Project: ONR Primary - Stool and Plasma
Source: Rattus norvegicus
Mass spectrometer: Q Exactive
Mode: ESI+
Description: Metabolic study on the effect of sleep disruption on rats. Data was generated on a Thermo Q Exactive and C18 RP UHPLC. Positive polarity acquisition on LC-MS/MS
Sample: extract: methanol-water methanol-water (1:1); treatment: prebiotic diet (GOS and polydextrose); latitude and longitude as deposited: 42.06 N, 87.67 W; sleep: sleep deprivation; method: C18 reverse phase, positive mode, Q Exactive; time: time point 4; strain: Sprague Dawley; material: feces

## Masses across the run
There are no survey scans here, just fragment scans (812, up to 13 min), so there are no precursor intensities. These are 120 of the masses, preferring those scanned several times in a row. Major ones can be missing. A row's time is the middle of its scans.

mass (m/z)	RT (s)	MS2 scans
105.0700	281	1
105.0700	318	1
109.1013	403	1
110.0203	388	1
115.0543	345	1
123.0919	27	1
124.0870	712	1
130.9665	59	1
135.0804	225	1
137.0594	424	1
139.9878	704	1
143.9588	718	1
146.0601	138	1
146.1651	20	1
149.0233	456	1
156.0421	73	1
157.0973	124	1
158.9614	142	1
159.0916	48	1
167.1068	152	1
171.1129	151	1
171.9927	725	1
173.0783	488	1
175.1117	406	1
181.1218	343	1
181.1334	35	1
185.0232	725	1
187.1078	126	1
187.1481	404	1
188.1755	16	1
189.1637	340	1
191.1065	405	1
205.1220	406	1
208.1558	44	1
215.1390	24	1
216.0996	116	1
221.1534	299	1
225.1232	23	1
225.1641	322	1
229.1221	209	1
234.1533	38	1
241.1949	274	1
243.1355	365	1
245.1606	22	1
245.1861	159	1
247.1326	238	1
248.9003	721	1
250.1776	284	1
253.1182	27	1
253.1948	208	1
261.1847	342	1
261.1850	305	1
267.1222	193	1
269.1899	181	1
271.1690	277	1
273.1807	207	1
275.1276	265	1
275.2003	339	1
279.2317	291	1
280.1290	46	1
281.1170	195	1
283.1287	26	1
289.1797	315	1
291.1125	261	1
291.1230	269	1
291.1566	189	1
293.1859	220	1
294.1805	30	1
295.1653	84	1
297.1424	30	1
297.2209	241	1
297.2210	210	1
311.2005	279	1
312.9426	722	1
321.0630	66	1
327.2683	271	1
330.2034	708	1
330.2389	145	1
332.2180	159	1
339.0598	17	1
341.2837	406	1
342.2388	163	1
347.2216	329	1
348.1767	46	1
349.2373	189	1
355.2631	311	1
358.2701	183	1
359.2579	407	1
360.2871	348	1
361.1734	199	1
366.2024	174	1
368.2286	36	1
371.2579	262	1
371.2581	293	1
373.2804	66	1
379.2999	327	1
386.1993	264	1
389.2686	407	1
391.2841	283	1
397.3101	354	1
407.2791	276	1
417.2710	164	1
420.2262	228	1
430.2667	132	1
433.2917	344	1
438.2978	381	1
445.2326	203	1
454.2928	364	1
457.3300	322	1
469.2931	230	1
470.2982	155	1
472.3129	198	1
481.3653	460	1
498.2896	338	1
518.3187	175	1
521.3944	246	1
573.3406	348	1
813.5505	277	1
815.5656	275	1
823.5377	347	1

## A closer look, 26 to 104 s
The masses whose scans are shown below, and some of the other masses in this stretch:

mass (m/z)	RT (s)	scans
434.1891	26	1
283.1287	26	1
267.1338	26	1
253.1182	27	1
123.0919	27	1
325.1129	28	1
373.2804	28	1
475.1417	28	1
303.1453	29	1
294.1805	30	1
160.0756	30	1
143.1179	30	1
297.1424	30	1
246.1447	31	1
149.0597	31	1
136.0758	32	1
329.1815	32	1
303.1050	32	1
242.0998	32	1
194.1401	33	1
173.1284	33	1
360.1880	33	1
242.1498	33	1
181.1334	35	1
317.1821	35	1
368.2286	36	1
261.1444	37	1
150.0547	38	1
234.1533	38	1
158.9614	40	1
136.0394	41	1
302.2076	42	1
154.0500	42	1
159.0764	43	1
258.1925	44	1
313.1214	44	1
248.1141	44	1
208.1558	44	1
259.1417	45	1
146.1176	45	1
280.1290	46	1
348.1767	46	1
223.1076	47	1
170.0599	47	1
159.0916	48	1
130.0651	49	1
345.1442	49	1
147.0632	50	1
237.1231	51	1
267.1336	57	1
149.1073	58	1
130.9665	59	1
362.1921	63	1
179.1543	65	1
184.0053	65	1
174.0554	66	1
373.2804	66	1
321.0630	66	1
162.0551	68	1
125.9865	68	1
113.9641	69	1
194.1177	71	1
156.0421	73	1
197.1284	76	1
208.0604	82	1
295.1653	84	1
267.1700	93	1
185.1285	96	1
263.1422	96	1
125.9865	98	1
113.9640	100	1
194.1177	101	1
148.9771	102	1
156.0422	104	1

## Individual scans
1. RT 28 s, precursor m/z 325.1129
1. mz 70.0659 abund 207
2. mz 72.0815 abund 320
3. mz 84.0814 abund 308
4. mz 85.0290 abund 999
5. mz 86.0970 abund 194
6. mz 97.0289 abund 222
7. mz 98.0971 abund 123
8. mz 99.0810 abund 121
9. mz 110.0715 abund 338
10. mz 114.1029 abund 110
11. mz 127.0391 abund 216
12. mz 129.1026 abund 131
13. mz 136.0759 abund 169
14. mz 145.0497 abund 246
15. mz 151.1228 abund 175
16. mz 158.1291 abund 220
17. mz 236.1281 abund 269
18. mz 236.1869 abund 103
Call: Losses from the precursor: C6H12O6 to 145.0497. Low-mass fragments fit 158.1291 C7H16N3O+, 145.0497 C6H9O4+, 136.0759 C8H10NO+, 129.1026 C6H13N2O+, 127.0391 C6H7O3+, 114.1029 C5H12N3+, 110.0715 C5H8N3+, 99.0810 C6H11O+, 98.0971 C6H12N+, 97.0289 C5H5O2+, 86.0970 C5H12N+, 85.0290 C4H5O2+, 84.0814 C5H10N+. No confident formula. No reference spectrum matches.

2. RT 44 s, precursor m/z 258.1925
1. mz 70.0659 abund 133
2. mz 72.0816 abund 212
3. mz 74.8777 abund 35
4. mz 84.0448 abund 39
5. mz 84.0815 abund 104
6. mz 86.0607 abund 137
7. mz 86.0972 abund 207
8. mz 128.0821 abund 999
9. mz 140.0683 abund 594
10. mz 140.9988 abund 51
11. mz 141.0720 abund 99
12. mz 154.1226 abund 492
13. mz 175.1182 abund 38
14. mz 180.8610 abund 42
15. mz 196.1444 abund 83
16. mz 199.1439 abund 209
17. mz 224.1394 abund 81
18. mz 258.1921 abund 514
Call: Likely formula C11H23N5O2 ([M+H]+, ion C11H24N5O2+). Likely class: Carboxylic acids and derivatives.
Fragment ions: 258.1921 C11H24N5O2+ (precursor); 199.1439 C10H19N2O2+ (loss of CH5N3); 196.1444 C10H18N3O+ (loss of CH6N2O); 154.1226 C9H16NO+; 128.0821 C5H10N3O+; 86.0972 C5H12N+; 86.0607 C4H8NO+; 84.0815 C5H10N+; 72.0816 C4H10N+; 70.0659 C4H8N+
Chance of each structure for C11H23N5O2 [M+H]+: CC(C)CC(NC(=O)CCCN=C(N)N)C(N)=O (in silico) 12%; CCC(C)C(NC(=O)CCCN=C(N)N)C(N)=O (in silico) 5%; other 83%

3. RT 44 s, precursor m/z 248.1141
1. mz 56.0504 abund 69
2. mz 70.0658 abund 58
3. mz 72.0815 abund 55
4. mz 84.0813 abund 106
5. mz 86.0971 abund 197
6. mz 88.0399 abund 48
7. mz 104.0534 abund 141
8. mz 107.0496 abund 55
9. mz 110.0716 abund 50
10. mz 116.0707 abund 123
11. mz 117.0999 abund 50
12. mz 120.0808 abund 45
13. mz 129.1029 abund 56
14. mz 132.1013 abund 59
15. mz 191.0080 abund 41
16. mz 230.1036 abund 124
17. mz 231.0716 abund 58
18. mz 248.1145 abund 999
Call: Losses from the precursor: H2O to 230.1036, C6H8O6 to 72.0815. Low-mass fragments fit 129.1029 C6H13N2O+, 120.0808 C8H10N+, 116.0707 C5H10NO2+, 110.0716 C5H8N3+, 88.0399 C3H6NO2+, 86.0971 C5H12N+, 84.0813 C5H10N+. No confident formula. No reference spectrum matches.

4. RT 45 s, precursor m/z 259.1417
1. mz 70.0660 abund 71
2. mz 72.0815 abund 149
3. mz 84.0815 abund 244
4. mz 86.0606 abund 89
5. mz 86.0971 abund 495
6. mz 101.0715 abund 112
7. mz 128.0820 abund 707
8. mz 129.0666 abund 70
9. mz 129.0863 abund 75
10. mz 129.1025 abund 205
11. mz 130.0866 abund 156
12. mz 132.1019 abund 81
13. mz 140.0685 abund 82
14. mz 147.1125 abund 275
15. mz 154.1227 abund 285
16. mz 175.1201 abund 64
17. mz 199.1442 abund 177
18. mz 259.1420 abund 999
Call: Likely formula C13H20N2O2 ([M+Na]+, ion C13H20N2NaO2+). This ion alone may not settle the call.
Fragment ions: 259.1420 C13H20N2NaO2+ (precursor); 199.1442 C10H19N2O2+ (loss of C3HNa); 175.1201 C9H16N2Na+ (loss of C4H4O2); 154.1227 C9H16NO+; 147.1125 C6H15N2O2+; 140.0685 C5H11NNaO2+; 132.1019 C6H14NO2+; 130.0866 C6H12NO2+; 129.1025 C6H13N2O+; 129.0666 C5H9N2O2+; 101.0715 C4H9N2O+; 86.0971 C5H12N+; 86.0606 C4H8NO+; 84.0815 C5H10N+; 72.0815 C4H10N+; 70.0660 C4H8N+

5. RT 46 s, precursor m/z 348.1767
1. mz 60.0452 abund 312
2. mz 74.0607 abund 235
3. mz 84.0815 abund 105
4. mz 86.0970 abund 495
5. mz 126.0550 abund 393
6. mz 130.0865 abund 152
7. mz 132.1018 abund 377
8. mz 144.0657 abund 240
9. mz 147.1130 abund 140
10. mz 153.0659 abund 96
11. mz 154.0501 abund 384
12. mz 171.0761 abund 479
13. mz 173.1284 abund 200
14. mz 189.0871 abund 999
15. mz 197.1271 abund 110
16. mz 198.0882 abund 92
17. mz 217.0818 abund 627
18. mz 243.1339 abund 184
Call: Likely formula C14H25N3O7 ([M+H]+, ion C14H26N3O7+).
Fragment ions: 243.1339 C11H19N2O4+; 217.0818 C8H13N2O5+; 198.0882 C8H12N3O3+; 189.0871 C7H13N2O4+; 173.1284 C8H17N2O2+; 171.0761 C7H11N2O3+; 154.0501 C7H8NO3+; 153.0659 C7H9N2O2+; 147.1130 C6H15N2O2+; 144.0657 C6H10NO3+; 132.1018 C6H14NO2+; 130.0865 C6H12NO2+; 126.0550 C6H8NO2+; 86.0970 C5H12N+; 84.0815 C5H10N+; 74.0607 C3H8NO+; 60.0452 C2H6NO+
Chance of each structure for C14H25N3O7 [M+H]+: Ser-Glu-Leu, CC(C)CC(NC(=O)C(CCC(=O)O)NC(=O)C(N)CO)C(=O)O 24%; Ser-Glu-Ile, CCC(C)C(NC(=O)C(CCC(=O)O)NC(=O)C(N)CO)C(=O)O 7%; other 69%

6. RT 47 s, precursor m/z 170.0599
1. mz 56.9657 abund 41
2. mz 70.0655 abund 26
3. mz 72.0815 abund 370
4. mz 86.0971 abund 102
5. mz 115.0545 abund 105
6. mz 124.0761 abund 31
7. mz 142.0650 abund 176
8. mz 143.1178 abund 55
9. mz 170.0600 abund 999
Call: Ion formula C11H8NO+; adduct and structure open.

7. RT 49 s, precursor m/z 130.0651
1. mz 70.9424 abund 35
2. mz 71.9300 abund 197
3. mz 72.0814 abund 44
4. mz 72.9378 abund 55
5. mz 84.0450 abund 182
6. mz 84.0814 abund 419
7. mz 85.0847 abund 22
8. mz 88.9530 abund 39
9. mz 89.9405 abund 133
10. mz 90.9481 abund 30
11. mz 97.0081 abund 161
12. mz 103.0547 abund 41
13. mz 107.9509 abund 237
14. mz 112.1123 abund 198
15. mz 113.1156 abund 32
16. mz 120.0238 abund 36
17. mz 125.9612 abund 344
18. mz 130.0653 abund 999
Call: Best ion formula, uncertain: C9H8N+. Possibly formed in the source. Much of the strong signal is not assigned to this ion.

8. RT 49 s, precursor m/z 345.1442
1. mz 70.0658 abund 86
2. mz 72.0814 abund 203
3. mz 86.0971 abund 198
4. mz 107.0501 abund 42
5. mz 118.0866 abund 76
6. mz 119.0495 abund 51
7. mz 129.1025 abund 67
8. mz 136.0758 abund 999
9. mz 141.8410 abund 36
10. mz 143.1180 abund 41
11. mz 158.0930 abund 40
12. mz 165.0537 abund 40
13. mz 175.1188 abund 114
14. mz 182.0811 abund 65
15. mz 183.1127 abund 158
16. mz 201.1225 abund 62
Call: [M+H]+ of C18H20N2O5; a weak lead is Tyr-Tyr, NC(Cc1ccc(O)cc1)C(=O)NC(Cc1ccc(O)cc1)C(=O)O or something close to it. Likely class: Carboxylic acids and derivatives.
Fragment ions: 183.1127 C9H15N2O2+; 182.0811 C9H12NO3+; 143.1180 C7H15N2O+; 136.0758 C8H10NO+; 129.1025 C6H13N2O+; 119.0495 C8H7O+; 118.0866 C5H12NO2+; 107.0501 C7H7O+; 86.0971 C5H12N+; 72.0814 C4H10N+; 70.0658 C4H8N+

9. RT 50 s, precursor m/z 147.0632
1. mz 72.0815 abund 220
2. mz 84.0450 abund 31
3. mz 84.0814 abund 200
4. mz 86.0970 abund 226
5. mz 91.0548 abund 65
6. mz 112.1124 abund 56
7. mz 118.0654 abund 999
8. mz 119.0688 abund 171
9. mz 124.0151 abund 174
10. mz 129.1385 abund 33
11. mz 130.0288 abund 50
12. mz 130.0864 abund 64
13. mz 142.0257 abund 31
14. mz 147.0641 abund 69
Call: No confident formula. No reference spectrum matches.

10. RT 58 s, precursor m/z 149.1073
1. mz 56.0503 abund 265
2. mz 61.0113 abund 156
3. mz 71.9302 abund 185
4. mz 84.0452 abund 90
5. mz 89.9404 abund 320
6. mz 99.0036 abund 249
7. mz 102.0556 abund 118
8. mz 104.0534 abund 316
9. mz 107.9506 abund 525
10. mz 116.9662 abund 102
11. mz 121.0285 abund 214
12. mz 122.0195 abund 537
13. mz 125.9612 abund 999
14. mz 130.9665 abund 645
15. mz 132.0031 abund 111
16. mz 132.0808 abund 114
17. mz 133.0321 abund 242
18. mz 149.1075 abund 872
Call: Best ion formula, uncertain: C9H13N2+. This ion alone may not settle the call. Much of the strong signal is not assigned to this ion.

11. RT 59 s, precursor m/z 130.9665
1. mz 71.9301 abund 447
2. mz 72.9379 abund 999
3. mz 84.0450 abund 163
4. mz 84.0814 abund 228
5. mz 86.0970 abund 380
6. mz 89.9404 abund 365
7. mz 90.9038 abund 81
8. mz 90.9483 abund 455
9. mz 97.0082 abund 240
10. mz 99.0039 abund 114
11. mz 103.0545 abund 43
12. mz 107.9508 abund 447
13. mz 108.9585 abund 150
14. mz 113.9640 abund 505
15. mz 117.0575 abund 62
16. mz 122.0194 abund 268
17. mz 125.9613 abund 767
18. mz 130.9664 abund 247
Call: Reads as inorganic or metal-containing ion.

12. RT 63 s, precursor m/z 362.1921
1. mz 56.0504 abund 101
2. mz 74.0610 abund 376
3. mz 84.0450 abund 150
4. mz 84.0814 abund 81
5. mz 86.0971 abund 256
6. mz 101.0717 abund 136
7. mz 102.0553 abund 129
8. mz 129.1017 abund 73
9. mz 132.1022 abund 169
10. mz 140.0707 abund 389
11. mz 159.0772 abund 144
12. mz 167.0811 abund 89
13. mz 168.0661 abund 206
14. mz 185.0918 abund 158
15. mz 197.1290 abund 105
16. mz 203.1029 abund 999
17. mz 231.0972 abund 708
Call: Likely formula C15H27N3O7 ([M+H]+, ion C15H28N3O7+). Likely class: Polypeptides.
Fragment ions: 231.0972 C9H15N2O5+; 203.1029 C8H15N2O4+; 197.1290 C10H17N2O2+; 185.0918 C8H13N2O3+; 168.0661 C8H10NO3+; 167.0811 C8H11N2O2+; 159.0772 C6H11N2O3+; 140.0707 C7H10NO2+; 132.1022 C6H14NO2+; 129.1017 C6H13N2O+; 102.0553 C4H8NO2+; 101.0717 C4H9N2O+; 86.0971 C5H12N+; 84.0814 C5H10N+; 84.0450 C4H6NO+; 74.0610 C3H8NO+; 56.0504 C3H6N+
Chance of each structure for C15H27N3O7 [M+H]+: Thr-Glu-Leu, CC(C)CC(NC(=O)C(CCC(=O)O)NC(=O)C(N)C(C)O)C(=O)O 25%; Thr-Glu-Ile, CCC(C)C(NC(=O)C(CCC(=O)O)NC(=O)C(N)C(C)O)C(=O)O 9%; other 66%

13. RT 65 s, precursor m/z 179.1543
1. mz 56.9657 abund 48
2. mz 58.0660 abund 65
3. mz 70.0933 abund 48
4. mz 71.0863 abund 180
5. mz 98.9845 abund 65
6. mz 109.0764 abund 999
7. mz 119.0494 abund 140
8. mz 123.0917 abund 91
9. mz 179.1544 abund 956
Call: Likely formula C11H18N2 ([M+H]+, ion C11H19N2+).
Fragment ions: 179.1544 C11H19N2+ (precursor); 123.0917 C7H11N2+ (loss of C4H8); 109.0764 C6H9N2+ (loss of C5H10); 71.0863 C5H11+; 58.0660 C3H8N+
Chance of each structure for C11H18N2 [M+H]+: 4-N-pentan-2-ylbenzene-1,4-diamine, CCCC(C)Nc1ccc(N)cc1 9%; 2-N-pentan-2-ylbenzene-1,2-diamine, CCCC(C)Nc1ccccc1N 4%; other 87%

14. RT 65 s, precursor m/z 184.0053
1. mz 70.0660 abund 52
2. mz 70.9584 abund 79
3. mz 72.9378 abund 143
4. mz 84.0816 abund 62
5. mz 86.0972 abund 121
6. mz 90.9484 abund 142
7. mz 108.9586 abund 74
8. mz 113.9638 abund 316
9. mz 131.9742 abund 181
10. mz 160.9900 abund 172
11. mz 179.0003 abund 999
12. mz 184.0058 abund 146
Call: Reads as inorganic or metal-containing ion.

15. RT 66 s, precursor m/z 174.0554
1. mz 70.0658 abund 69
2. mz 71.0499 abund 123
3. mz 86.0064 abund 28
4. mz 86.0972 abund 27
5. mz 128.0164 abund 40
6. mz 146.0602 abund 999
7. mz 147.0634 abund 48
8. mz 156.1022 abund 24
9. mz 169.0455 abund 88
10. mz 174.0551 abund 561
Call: [M+H]+ of C10H7NO2; best candidate, uncertain: 2-quinolinecarboxylic acid, O=C(O)c1ccc2ccccc2n1.
Fragment ions: 174.0551 C10H8NO2+ (precursor); 146.0602 C9H8NO+ (loss of CO)
Chance of each structure for C10H7NO2 [M+H]+: 2-quinolinecarboxylic acid, O=C(O)c1ccc2ccccc2n1 61%; other 39%

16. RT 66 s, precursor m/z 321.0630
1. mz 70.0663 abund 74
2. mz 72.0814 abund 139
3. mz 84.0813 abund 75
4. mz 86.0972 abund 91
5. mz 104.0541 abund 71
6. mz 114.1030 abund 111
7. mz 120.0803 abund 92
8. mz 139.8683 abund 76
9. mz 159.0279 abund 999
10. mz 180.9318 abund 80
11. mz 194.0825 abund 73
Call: [M+Na]+ of C11H14N4O4S; a weak lead is 5'-Methylthioinosine, CSCC1OC(n2cnc3c(=O)[nH]cnc32)C(O)C1O or something close to it.
Fragment ions: 194.0825 C10H12NO3+; 159.0279 C5H4N4NaO+; 120.0803 C8H10N+; 114.1030 C5H12N3+; 104.0541 C4H10NS+; 86.0972 C5H12N+; 84.0813 C5H10N+; 72.0814 C4H10N+
Chance of each structure for C11H14N4O4S [M+Na]+: 5'-Methylthioinosine, CSCC1OC(n2cnc3c(=O)[nH]cnc32)C(O)C1O 24%; CC1(n2cnc3c(=O)[nH]cnc32)OC(CO)C(O)C1S 6%; other 70%

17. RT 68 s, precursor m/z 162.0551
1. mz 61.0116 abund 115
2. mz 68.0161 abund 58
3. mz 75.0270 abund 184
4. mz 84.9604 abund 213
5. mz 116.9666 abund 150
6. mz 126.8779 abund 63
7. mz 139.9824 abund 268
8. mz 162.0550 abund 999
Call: Best ion formula, uncertain: C9H8NO2+. This scan alone may not settle the call.

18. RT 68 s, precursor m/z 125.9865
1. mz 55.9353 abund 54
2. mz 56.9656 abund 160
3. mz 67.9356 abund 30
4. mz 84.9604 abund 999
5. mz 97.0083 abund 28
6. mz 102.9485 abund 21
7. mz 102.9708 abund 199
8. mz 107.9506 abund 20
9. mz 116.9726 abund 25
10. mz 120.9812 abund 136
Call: Reads as calcium adduct ion (CaC3H4NO2+).

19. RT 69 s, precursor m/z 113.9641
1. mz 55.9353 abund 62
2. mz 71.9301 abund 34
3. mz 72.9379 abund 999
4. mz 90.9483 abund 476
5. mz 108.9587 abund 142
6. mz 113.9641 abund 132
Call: Reads as inorganic or metal-containing ion.

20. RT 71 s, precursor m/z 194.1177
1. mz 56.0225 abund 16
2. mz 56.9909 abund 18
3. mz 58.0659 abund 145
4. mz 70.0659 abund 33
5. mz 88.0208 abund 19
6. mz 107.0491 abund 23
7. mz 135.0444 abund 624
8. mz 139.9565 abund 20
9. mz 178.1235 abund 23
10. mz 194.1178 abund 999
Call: [M]+ of C11H16NO2; best candidate, uncertain: (4-carboxyphenyl)methyl-trimethylazanium, C[N+](C)(C)Cc1ccc(C(=O)O)cc1.
Fragment ions: 194.1178 C11H16NO2+ (precursor); 135.0444 C8H7O2+ (loss of C3H9N); 70.0659 C4H8N+; 58.0659 C3H8N+
Chance of each structure for C11H16NO2 [M]+: (4-carboxyphenyl)methyl-trimethylazanium, C[N+](C)(C)Cc1ccc(C(=O)O)cc1 57%; (3-carboxyphenyl)methyl-trimethylazanium, C[N+](C)(C)Cc1cccc(C(=O)O)c1 6%; other 37%

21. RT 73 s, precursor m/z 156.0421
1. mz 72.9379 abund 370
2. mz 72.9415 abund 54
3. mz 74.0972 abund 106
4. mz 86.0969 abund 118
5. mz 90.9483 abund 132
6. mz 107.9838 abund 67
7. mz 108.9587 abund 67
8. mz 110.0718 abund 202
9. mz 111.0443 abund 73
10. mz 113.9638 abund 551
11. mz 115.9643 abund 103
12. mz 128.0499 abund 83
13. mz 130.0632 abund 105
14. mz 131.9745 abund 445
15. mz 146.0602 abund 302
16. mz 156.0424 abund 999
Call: Low-mass fragments fit 111.0443 C6H7O2+. No confident formula. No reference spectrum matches.

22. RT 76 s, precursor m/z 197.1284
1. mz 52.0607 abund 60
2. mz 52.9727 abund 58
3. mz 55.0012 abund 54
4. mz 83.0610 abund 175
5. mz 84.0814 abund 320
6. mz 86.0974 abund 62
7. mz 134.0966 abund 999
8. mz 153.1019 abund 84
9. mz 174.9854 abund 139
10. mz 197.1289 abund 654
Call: [M+H]+ of C10H16N2O2; best candidate, uncertain: alpha-Amino-1H-pyrrole-1-hexanoic acid, NC(CCCCn1cccc1)C(=O)O. Likely class: Carboxylic acids and derivatives.
Fragment ions: 197.1289 C10H17N2O2+ (precursor); 153.1019 C8H13N2O+ (loss of C2H4O); 134.0966 C9H12N+ (loss of CH5NO2); 86.0974 C5H12N+; 84.0814 C5H10N+; 83.0610 C4H7N2+
Chance of each structure for C10H16N2O2 [M+H]+: alpha-Amino-1H-pyrrole-1-hexanoic acid, NC(CCCCn1cccc1)C(=O)O 69%; other 31%

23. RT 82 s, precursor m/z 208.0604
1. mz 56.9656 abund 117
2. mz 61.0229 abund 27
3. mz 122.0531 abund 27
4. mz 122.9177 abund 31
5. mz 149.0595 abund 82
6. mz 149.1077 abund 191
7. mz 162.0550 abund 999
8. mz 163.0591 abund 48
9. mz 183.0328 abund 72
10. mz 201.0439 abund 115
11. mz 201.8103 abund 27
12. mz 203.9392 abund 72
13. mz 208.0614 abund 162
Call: Likely formula C10H9NO4 ([M+H]+, ion C10H10NO4+).
Fragment ions: 208.0614 C10H10NO4+ (precursor); 162.0550 C9H8NO2+ (loss of CH2O2); 149.0595 C9H9O2+ (loss of CHNO2)
Chance of each structure for C10H9NO4 [M+H]+: JS-1, O=C(O)C1Cc2cc(O)c(O)cc2C=N1 7%; O=C1NC(C(=O)O)Cc2ccc(O)cc21 6%; 2-(5,6-dihydroxy-1H-indol-3-yl)acetic acid, O=C(O)Cc1c[nH]c2cc(O)c(O)cc12 3%; other 84%

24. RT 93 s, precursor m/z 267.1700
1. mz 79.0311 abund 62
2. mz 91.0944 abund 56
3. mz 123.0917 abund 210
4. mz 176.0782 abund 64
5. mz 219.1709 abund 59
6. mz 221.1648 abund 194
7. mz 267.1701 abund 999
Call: Likely formula C14H22N2O3 ([M+H]+, ion C14H23N2O3+).
Fragment ions: 267.1701 C14H23N2O3+ (precursor); 221.1648 C13H21N2O+ (loss of CH2O2); 123.0917 C7H11N2+
Chance of each structure for C14H22N2O3 [M+H]+: CCc1cc(CC2(C(=O)O)CCC(O)CC2)n(C)n1 11%; other 89%

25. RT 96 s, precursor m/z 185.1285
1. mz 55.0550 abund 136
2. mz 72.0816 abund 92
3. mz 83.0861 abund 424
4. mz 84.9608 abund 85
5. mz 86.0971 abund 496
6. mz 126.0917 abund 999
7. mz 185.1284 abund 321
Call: Likely formula C9H16N2O2 ([M+H]+, ion C9H17N2O2+).
Fragment ions: 185.1284 C9H17N2O2+ (precursor); 126.0917 C7H12NO+ (loss of C2H5NO); 86.0971 C5H12N+ (loss of C4H5NO2); 83.0861 C6H11+; 72.0816 C4H10N+; 55.0550 C4H7+

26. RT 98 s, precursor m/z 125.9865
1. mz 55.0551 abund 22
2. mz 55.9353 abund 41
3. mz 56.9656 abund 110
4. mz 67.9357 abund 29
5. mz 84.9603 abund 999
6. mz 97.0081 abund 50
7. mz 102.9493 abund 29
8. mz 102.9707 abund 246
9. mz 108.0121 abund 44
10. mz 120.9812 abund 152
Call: Reads as calcium adduct ion (CaC3H4NO2+).

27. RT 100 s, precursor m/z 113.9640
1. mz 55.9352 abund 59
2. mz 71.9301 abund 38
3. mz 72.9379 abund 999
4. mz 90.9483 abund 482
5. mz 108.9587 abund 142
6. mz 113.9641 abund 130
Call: Reads as inorganic or metal-containing ion.

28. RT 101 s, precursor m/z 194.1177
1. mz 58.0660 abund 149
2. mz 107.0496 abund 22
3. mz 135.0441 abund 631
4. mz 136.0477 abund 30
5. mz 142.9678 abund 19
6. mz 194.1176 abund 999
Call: [M]+ of C11H16NO2; best candidate, uncertain: (4-carboxyphenyl)methyl-trimethylazanium, C[N+](C)(C)Cc1ccc(C(=O)O)cc1.
Fragment ions: 194.1176 C11H16NO2+ (precursor); 135.0441 C8H7O2+ (loss of C3H9N); 58.0660 C3H8N+
Chance of each structure for C11H16NO2 [M]+: (4-carboxyphenyl)methyl-trimethylazanium, C[N+](C)(C)Cc1ccc(C(=O)O)cc1 58%; (3-carboxyphenyl)methyl-trimethylazanium, C[N+](C)(C)Cc1cccc(C(=O)O)c1 6%; other 36%

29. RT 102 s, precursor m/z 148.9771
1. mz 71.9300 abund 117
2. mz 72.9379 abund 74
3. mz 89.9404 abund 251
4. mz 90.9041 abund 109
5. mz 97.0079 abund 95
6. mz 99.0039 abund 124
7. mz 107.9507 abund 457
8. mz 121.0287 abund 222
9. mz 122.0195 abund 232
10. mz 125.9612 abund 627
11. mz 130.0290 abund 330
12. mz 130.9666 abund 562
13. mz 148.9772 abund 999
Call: Reads as inorganic or metal-containing ion.

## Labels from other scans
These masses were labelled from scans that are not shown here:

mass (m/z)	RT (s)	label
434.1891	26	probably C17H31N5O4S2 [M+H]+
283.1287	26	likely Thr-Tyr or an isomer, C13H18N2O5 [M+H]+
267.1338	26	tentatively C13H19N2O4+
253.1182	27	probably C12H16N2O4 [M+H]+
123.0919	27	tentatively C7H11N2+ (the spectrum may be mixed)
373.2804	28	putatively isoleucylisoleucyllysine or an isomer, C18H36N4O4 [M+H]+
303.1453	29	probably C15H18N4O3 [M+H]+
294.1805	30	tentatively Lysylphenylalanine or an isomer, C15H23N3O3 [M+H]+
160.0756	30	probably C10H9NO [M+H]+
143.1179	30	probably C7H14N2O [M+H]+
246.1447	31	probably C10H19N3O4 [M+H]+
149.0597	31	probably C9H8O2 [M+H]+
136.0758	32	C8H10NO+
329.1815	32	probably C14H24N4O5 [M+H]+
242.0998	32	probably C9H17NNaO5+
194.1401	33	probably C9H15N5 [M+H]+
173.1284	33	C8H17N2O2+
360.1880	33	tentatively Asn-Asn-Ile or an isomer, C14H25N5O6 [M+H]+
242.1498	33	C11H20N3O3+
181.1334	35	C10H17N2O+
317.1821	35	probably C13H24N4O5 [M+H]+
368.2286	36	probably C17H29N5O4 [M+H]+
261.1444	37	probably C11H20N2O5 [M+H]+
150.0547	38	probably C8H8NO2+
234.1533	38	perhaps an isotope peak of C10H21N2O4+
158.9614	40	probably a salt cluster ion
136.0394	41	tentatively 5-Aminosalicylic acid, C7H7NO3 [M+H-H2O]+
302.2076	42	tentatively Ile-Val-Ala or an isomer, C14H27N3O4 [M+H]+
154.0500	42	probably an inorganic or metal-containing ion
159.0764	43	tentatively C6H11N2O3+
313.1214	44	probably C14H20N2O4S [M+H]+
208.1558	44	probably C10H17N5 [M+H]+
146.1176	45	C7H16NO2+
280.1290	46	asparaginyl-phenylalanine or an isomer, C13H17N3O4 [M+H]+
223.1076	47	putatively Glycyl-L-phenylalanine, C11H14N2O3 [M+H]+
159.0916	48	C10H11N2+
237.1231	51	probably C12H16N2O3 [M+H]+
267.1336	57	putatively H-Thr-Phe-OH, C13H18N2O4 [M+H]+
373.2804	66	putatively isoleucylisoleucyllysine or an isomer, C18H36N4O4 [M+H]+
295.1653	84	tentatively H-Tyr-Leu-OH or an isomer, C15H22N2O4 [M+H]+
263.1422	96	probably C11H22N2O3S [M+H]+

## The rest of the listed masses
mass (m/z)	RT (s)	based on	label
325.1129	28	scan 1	no label
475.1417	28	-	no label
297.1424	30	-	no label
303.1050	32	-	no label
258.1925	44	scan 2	probably C11H23N5O2 [M+H]+
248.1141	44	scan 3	no label
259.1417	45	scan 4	probably C13H20N2O2 [M+Na]+
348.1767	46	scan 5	probably C14H25N3O7 [M+H]+
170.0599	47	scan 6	probably C11H8NO+
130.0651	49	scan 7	tentatively C9H8N+ (the spectrum may be mixed)
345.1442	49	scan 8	tentatively Tyr-Tyr or an isomer, C18H20N2O5 [M+H]+
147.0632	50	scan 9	no label
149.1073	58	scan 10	tentatively C9H13N2+ (the spectrum may be mixed)
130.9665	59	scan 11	probably an inorganic or metal-containing ion
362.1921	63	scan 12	probably C15H27N3O7 [M+H]+
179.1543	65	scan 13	probably C11H18N2 [M+H]+
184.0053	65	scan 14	probably an inorganic or metal-containing ion
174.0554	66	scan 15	tentatively 2-quinolinecarboxylic acid, C10H7NO2 [M+H]+
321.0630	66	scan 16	tentatively 5'-Methylthioinosine or an isomer, C11H14N4O4S [M+Na]+
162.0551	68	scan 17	tentatively C9H8NO2+
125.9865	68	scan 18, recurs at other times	probably a calcium adduct ion (perhaps background, or a peak's tail)
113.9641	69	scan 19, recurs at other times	probably an inorganic or metal-containing ion (perhaps background, or a peak's tail)
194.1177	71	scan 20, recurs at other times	tentatively (4-carboxyphenyl)methyl-trimethylazanium, C11H16NO2 [M]+, usually a lab contaminant (perhaps background, or a peak's tail)
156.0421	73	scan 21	no label
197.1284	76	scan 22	tentatively alpha-Amino-1H-pyrrole-1-hexanoic acid, C10H16N2O2 [M+H]+
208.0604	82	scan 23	probably C10H9NO4 [M+H]+
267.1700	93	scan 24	probably C14H22N2O3 [M+H]+
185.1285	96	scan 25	probably C9H16N2O2 [M+H]+
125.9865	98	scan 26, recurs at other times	probably a calcium adduct ion (perhaps background, or a peak's tail)
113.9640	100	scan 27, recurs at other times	probably an inorganic or metal-containing ion (perhaps background, or a peak's tail)
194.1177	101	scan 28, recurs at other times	tentatively (4-carboxyphenyl)methyl-trimethylazanium, C11H16NO2 [M]+, usually a lab contaminant (perhaps background, or a peak's tail)
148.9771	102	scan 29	probably an inorganic or metal-containing ion
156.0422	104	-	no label